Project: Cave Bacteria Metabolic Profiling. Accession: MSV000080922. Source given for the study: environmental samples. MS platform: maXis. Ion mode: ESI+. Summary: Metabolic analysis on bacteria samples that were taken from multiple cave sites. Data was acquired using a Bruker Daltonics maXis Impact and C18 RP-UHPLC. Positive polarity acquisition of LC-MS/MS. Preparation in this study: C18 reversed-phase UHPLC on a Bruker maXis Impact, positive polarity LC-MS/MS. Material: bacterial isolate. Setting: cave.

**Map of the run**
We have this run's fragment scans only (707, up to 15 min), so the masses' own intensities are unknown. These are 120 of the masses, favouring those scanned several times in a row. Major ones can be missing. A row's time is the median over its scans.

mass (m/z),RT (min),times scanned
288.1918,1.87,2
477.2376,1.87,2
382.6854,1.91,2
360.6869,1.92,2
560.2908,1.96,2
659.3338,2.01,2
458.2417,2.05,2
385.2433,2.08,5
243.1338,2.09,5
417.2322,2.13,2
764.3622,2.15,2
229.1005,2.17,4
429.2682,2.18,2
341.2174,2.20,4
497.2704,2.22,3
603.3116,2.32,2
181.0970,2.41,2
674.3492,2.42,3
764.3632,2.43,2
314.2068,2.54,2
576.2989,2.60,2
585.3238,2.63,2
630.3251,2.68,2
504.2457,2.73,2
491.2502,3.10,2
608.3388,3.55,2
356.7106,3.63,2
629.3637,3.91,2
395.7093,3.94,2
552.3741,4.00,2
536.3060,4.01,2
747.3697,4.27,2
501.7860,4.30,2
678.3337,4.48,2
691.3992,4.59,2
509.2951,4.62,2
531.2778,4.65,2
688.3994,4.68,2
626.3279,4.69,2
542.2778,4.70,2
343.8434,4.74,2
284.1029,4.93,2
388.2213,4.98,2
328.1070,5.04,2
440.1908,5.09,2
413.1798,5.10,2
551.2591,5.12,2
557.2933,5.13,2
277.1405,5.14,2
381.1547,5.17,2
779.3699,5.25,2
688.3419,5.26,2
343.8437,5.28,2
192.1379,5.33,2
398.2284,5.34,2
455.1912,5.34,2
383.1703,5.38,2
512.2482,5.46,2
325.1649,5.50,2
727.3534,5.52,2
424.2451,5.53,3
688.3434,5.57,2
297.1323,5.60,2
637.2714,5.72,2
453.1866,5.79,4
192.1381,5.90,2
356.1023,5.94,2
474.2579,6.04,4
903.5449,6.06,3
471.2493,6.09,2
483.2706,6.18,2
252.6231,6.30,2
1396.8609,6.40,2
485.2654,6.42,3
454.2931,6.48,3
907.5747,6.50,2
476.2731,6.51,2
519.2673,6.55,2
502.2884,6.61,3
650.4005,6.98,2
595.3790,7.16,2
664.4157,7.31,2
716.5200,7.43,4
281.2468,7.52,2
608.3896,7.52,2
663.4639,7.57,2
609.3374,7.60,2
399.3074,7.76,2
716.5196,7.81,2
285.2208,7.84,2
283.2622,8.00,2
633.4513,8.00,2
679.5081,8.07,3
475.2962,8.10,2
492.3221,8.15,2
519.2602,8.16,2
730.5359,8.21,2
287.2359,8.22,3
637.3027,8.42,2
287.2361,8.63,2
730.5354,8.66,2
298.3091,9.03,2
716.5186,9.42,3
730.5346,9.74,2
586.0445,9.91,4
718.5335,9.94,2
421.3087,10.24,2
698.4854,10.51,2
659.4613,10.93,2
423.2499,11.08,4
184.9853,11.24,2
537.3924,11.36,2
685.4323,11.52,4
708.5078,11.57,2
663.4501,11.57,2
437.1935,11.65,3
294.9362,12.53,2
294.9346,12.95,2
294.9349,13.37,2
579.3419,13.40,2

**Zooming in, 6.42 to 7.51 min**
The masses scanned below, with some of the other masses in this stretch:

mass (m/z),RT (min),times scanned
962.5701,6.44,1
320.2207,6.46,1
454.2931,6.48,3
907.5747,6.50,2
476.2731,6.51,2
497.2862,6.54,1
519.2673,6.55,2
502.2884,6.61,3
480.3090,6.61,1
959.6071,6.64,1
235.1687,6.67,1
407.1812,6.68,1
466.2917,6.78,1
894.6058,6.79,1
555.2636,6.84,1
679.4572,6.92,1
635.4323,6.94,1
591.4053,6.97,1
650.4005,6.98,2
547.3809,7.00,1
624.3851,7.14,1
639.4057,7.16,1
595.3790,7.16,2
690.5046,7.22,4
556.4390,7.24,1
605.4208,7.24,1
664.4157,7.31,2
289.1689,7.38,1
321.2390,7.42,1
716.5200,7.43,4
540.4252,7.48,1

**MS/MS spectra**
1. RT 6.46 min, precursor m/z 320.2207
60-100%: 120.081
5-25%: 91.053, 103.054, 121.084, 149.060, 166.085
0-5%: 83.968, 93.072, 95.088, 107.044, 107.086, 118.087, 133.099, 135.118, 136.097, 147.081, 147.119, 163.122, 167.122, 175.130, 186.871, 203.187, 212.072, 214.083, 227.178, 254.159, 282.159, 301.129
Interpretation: Tentative: Phe-C10:0 (C19H29NO3, [M+H]+), CCCCCCCCCC(=O)NC(Cc1ccccc1)C(=O)O, or a close isomer.
Annotated peaks: 103.054 = C8H7+; 120.081 = C8H10N+; 149.060 = C9H9O2+; 166.085 = C9H12NO2+

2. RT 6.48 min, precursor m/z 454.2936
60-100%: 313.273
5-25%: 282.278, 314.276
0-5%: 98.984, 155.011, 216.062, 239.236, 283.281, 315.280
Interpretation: lysophosphatidylethanolamine; LPE 16:0; C21H44NO7P; [M+H]+.
Annotated peaks: 282.278 = C18H36NO+; 313.273 = C19H37O3+

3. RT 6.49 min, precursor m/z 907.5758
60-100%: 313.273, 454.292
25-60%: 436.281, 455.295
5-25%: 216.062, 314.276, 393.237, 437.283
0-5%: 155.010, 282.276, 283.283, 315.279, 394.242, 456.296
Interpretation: Elutes with scan 2, and the two masses fit one molecule, C21H44NO7P, as [M+H]+ there and [2M+H]+ here. The ion is then C42H89N2O14P2+.
Annotated peaks: 216.062 = C5H15NO6P+; 282.276 = C18H36NO+

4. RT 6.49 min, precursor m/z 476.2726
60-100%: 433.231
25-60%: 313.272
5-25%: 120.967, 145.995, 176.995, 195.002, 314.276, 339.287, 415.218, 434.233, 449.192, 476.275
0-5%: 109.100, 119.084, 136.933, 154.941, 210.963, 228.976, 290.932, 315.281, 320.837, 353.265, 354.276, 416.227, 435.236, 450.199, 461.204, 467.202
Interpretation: Elutes with scan 2, and the two masses fit one molecule, C21H44NO7P, as [M+H]+ there and [M+Na]+ here. [M+Na]+ of C21H44NO7P. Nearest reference: LPE 16:0; the fit is partial. Branching and the place of the chain on the backbone are not determined.
Annotated peaks: 195.002 = C3H9NaO6P+; 313.272 = C19H37O3+; 353.265 = C19H38NaO4+; 433.231 = C19H39NaO7P+ loss of C2H5N; 476.275 = C21H44NNaO7P+ (precursor)

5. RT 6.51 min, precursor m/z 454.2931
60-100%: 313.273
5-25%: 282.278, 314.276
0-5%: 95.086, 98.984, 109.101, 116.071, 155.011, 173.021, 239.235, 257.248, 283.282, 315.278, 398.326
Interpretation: Lipid: LPE 16:0 (C21H44NO7P, [M+H]+). Branching and the place of the chain on the backbone are not determined.
Annotated peaks: 98.984 = H4O4P+; 239.235 = C16H31O+; 282.278 = C18H36NO+; 313.273 = C19H37O3+

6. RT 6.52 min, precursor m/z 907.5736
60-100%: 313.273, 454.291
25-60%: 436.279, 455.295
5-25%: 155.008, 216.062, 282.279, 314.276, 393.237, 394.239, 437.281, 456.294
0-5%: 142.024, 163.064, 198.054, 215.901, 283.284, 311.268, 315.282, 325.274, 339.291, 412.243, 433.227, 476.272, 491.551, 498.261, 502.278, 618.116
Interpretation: Elutes with scan 2, and together they fit one molecule, C21H44NO7P, as [M+H]+ there and [2M+H]+ here. So this ion is probably C42H89N2O14P2+.
Annotated peaks: 155.008 = C5H3N2O4+; 216.062 = C5H15NO6P+; 282.279 = C18H36NO+; 313.273 = C19H37O3+

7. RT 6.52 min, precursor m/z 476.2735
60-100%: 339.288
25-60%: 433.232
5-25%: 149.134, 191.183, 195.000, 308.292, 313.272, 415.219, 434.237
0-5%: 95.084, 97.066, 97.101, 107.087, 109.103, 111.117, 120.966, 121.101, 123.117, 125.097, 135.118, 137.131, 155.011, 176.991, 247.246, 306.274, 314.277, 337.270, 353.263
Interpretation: Appears at about the same time as scan 2, and together they fit one molecule, C21H44NO7P, as [M+H]+ there and [M+Na]+ here. That would make the ion C21H44NNaO7P+.
Annotated peaks: 97.101 = C7H13+; 107.087 = C8H11+; 109.103 = C8H13+; 149.134 = C11H17+; 313.272 = C19H37O3+; 339.288 = C19H40NaO3+; 415.219 = C19H37NaO6P+ loss of C2H7NO; 433.232 = C19H39NaO7P+ loss of C2H5N

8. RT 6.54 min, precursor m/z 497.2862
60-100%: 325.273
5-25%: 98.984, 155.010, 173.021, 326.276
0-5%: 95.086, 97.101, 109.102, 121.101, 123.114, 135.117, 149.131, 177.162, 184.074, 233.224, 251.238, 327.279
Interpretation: Likely formula C23H45O9P ([M+H]+, ion C23H46O9P+). (p = 0.98). Likely class: Glycerophospholipids.
Annotated peaks: 98.984 = H4O4P+; 121.101 = C9H13+; 155.010 = C3H8O5P+; 173.021 = C3H10O6P+; 251.238 = C17H31O+; 325.273 = C20H37O3+

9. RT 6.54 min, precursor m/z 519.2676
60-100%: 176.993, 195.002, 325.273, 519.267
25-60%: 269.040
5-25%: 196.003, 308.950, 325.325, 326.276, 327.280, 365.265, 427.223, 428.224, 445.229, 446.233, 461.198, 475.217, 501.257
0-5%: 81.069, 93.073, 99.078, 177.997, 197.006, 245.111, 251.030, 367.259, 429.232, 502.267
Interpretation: Appears at about the same time as scan 8, and together they fit one molecule, C23H45O9P, as [M+H]+ there and [M+Na]+ here. That would make the ion C23H45NaO9P+.
Annotated peaks: 195.002 = C3H9NaO6P+; 367.259 = C18H40O5P+; 445.229 = C20H39NaO7P+ loss of C3H6O2; 501.257 = C23H43NaO8P+ loss of H2O; 519.267 = C23H45NaO9P+ (precursor)

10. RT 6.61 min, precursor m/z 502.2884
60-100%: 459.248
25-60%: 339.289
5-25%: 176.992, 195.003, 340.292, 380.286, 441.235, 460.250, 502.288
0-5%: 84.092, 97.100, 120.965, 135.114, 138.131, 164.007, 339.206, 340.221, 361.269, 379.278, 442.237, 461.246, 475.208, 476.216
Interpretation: Tentative: LPE 18:1 (C23H46NO7P, [M+Na]+). Compound class: lysophosphatidylethanolamine.
Annotated peaks: 97.100 = C7H13+; 164.007 = C2H8NNaO4P+; 176.992 = C3H7NaO5P+; 441.235 = C21H39NaO6P+ loss of C2H7NO; 459.248 = C21H41NaO7P+ loss of C2H5N; 502.288 = C23H46NNaO7P+ (precursor)

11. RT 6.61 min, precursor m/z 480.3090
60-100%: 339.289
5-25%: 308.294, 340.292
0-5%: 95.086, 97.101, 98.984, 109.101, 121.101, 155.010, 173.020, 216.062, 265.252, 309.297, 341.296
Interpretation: Appears at about the same time as scan 10, and together they fit one molecule, C23H46NO7P, as [M+Na]+ there and [M+H]+ here. LPE 18:1, C23H46NO7P, [M+H]+; lysophosphatidylethanolamine by its class-specific fragments.
Annotated peaks: 95.086 = C7H11+; 155.010 = C3H8O5P+; 308.294 = C20H38NO+; 339.289 = C21H39O3+

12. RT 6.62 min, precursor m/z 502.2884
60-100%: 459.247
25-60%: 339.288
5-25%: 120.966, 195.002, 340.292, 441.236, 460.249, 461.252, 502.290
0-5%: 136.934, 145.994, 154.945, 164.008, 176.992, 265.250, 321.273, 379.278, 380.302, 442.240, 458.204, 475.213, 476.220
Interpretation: Appears at about the same time as scan 11, and together they fit one molecule, C23H46NO7P, as [M+H]+ there and [M+Na]+ here. That would make the ion C23H46NNaO7P+.
Annotated peaks: 195.002 = C3H9NaO6P+; 441.236 = C21H39NaO6P+ loss of C2H7NO; 459.247 = C21H41NaO7P+ loss of C2H5N; 502.290 = C23H46NNaO7P+ (precursor)

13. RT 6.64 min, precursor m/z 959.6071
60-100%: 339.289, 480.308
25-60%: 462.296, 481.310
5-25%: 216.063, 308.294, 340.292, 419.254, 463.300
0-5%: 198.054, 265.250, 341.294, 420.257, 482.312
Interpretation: Comes out with scan 11, and the two masses fit one molecule, C23H46NO7P, as [M+H]+ there and [2M+H]+ here. So this ion is probably C46H93N2O14P2+.
Annotated peaks: 216.063 = C5H15NO6P+; 308.294 = C20H38NO+

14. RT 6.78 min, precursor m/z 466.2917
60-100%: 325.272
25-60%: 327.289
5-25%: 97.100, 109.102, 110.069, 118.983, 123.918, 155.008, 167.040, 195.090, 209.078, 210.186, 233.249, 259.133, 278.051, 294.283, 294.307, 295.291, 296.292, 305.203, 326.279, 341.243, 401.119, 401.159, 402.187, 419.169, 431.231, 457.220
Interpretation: Best ion formula, uncertain: C22H45NO7P+. (p = 0.58).
Annotated peaks: 97.100 = C7H13+; 109.102 = C8H13+; 210.186 = C13H24NO+; 296.292 = C19H38NO+; 325.272 = C20H37O3+; 327.289 = C20H39O3+; 341.243 = C16H38O5P+

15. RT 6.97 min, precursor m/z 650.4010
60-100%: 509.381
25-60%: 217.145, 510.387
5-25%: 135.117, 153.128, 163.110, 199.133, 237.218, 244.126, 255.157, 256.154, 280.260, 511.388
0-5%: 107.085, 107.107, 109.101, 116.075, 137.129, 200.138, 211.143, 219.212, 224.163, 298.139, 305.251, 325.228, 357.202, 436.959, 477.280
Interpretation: Best ion formula, uncertain: C32H61NO10P+.
Annotated peaks: 107.085 = C8H11+; 109.101 = C8H13+; 135.117 = C10H15+; 153.128 = C10H17O+; 163.110 = C11H15O+; 199.133 = C11H19O3+; 217.145 = C11H21O4+; 255.157 = C14H23O4+; 256.154 = C13H22NO4+; 305.251 = C20H33O2+; 509.381 = C30H53O6+

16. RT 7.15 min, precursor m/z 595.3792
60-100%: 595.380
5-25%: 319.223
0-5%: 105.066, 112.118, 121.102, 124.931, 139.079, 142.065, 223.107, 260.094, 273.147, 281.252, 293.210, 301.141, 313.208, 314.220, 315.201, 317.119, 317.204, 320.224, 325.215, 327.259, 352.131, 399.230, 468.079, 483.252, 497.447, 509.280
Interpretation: Best ion formula, uncertain: C31H56NaO9+. This ion alone may not settle the call.

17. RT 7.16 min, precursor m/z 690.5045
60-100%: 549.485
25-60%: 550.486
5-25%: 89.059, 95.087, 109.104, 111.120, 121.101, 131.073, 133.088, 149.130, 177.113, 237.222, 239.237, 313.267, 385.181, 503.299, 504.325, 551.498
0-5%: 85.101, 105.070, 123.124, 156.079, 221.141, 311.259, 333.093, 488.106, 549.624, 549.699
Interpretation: Level 3: PE 32:1 | C37H72NO8P | [M+H]+. Sum composition; the individual chains are not resolved.
Annotated peaks: 85.101 = C6H13+; 95.087 = C7H11+; 105.070 = C8H9+; 121.101 = C9H13+; 156.079 = C4H15NO3P+; 237.222 = C16H29O+; 239.237 = C16H31O+; 311.259 = C19H35O3+; 549.485 = C35H65O4+

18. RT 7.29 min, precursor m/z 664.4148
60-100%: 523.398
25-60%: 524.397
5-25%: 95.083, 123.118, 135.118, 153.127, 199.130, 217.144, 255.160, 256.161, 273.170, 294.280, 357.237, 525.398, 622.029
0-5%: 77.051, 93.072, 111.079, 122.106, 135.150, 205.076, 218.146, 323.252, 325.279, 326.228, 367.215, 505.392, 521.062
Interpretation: Best ion formula, uncertain: C33H63NO10P+. A better scan would help confirm this. (p = 0.70).
Annotated peaks: 123.118 = C9H15+; 135.118 = C10H15+; 153.127 = C10H17O+; 217.144 = C11H21O4+; 255.160 = C14H23O4+; 273.170 = C14H25O5+; 294.280 = C19H36NO+; 505.392 = C31H53O5+; 523.398 = C31H55O6+; 524.397 = C30H54NO6+

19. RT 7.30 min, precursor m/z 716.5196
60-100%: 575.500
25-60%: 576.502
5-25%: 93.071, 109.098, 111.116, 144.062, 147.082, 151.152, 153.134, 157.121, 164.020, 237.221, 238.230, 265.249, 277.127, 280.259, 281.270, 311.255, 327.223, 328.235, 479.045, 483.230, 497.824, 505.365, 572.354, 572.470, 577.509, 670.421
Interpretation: [M+H]+ of PE 34:2, C39H74NO8P (rule-based lipid annotation).
Annotated peaks: 93.071 = C7H9+; 111.116 = C8H15+; 157.121 = C9H17O2+; 237.221 = C16H29O+; 311.255 = C19H35O3+; 505.365 = C27H54O6P+; 572.470 = C36H62NO4+; 575.500 = C37H67O4+; 576.502 = C36H66NO4+

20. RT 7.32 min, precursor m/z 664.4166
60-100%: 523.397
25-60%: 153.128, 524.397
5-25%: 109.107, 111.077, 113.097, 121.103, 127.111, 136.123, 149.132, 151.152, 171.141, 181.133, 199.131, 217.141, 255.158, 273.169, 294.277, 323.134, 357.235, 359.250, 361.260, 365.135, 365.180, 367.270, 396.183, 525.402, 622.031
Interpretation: Best ion formula, uncertain: C33H63NO10P+. A better scan would help confirm this. (p = 0.74).
Annotated peaks: 113.097 = C7H13O+; 127.111 = C8H15O+; 149.132 = C11H17+; 153.128 = C10H17O+; 199.131 = C11H19O3+; 255.158 = C14H23O4+; 273.169 = C14H25O5+; 294.277 = C19H36NO+; 361.260 = C19H37O6+; 367.270 = C18H39O7+; 523.397 = C31H55O6+

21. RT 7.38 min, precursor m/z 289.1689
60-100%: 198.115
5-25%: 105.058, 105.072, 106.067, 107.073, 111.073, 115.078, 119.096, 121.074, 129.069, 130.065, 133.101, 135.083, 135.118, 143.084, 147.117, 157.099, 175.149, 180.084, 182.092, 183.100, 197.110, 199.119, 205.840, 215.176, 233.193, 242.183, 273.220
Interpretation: Likely formula C20H20N2 ([M+H]+, ion C20H21N2+). (p = 0.92).
Annotated peaks: 106.067 = C7H8N+; 129.069 = C10H9+; 130.065 = C9H8N+; 133.101 = C10H13+; 135.118 = C10H15+; 143.084 = C11H11+; 147.117 = C11H15+; 197.110 = C13H13N2+ loss of C7H8

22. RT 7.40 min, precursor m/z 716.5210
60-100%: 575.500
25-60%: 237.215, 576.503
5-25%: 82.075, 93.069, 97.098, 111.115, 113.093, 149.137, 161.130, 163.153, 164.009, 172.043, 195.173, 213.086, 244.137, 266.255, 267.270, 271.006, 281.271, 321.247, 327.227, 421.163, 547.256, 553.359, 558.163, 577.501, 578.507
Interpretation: phosphatidylethanolamine; PE 34:2; C39H74NO8P; [M+H]+. Sum composition; the individual chains are not resolved.
Annotated peaks: 93.069 = C7H9+; 195.173 = C13H23O+; 267.270 = C18H35O+; 575.500 = C37H67O4+

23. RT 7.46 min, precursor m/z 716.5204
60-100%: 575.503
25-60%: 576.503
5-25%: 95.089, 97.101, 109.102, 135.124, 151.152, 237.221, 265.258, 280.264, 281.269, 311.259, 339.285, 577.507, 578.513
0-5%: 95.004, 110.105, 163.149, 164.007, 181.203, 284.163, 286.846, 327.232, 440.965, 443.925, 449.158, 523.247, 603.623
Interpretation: [M+H]+ of PE 34:2, C39H74NO8P (rule-based lipid annotation). Sum composition; the individual chains are not resolved.
Annotated peaks: 97.101 = C7H13+; 109.102 = C8H13+; 163.149 = C12H19+; 237.221 = C16H29O+; 280.264 = C18H34NO+; 311.259 = C19H35O3+; 575.503 = C37H67O4+; 576.503 = C36H66NO4+

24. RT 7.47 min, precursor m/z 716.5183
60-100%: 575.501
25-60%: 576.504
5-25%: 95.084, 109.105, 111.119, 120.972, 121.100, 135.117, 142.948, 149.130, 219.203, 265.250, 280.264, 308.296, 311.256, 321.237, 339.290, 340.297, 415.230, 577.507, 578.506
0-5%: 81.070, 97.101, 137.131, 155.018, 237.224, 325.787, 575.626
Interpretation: Fragments are those of a phosphatidylethanolamine. Mass fits PE 34:2, C39H74NO8P, as [M+H]+.
Annotated peaks: 81.070 = C6H9+; 95.084 = C7H11+; 97.101 = C7H13+; 121.100 = C9H13+; 135.117 = C10H15+; 237.224 = C16H29O+; 265.250 = C18H33O+; 280.264 = C18H34NO+; 308.296 = C20H38NO+; 311.256 = C19H35O3+; 339.290 = C21H39O3+; 575.501 = C37H67O4+

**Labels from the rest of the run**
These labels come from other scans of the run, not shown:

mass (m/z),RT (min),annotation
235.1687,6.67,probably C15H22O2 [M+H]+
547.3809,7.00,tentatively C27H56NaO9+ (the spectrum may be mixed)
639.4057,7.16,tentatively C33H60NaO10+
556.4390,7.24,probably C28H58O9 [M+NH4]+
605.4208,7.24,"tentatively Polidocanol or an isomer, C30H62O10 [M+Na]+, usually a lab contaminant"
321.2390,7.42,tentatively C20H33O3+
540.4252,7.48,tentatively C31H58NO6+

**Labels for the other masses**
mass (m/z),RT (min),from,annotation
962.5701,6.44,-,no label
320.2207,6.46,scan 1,"tentatively Phe-C10:0 or an isomer, C19H29NO3 [M+H]+"
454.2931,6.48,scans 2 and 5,"LPE 16:0, C21H44NO7P [M+H]+"
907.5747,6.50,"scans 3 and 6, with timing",probably [2M+H]+ of the molecule that gives 454.2931 (LPE 16:0)
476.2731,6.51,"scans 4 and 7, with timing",probably [M+Na]+ of the molecule that gives 454.2931 (LPE 16:0)
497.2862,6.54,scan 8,probably C23H45O9P [M+H]+
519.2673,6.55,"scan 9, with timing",probably [M+Na]+ of the molecule that gives 497.2862 (C23H45O9P)
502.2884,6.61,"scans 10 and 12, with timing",probably [M+Na]+ of the molecule that gives 480.3090 (LPE 18:1)
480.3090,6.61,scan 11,"LPE 18:1, C23H46NO7P [M+H]+"
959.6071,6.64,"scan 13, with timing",probably [2M+H]+ of the molecule that gives 480.3090 (LPE 18:1)
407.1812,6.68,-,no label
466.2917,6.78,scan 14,tentatively C22H45NO7P+
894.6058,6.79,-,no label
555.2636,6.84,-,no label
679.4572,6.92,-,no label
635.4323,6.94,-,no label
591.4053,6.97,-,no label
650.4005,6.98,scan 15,tentatively C32H61NO10P+
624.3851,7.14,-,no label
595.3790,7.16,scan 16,tentatively C31H56NaO9+
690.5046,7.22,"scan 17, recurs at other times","PE 32:1, C37H72NO8P [M+H]+ (perhaps background, or a peak's tail)"
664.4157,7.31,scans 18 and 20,tentatively C33H63NO10P+
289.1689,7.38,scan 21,probably C20H20N2 [M+H]+
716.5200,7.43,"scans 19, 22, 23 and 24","PE 34:2, C39H74NO8P [M+H]+"

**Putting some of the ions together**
- At 6.48 min, 3 masses probably come from one molecule, LPE 16:0 (C21H44NO7P): 454.2931 [M+H]+, 476.2731 [M+Na]+ and 907.5747 [2M+H]+.
- At 6.54 min, 2 masses probably come from one molecule, C23H45O9P: 497.2862 [M+H]+ and 519.2673 [M+Na]+.
- At 6.61 min, 3 masses probably come from one molecule, LPE 18:1 (C23H46NO7P): 480.3090 [M+H]+, 502.2884 [M+Na]+ and 959.6071 [2M+H]+.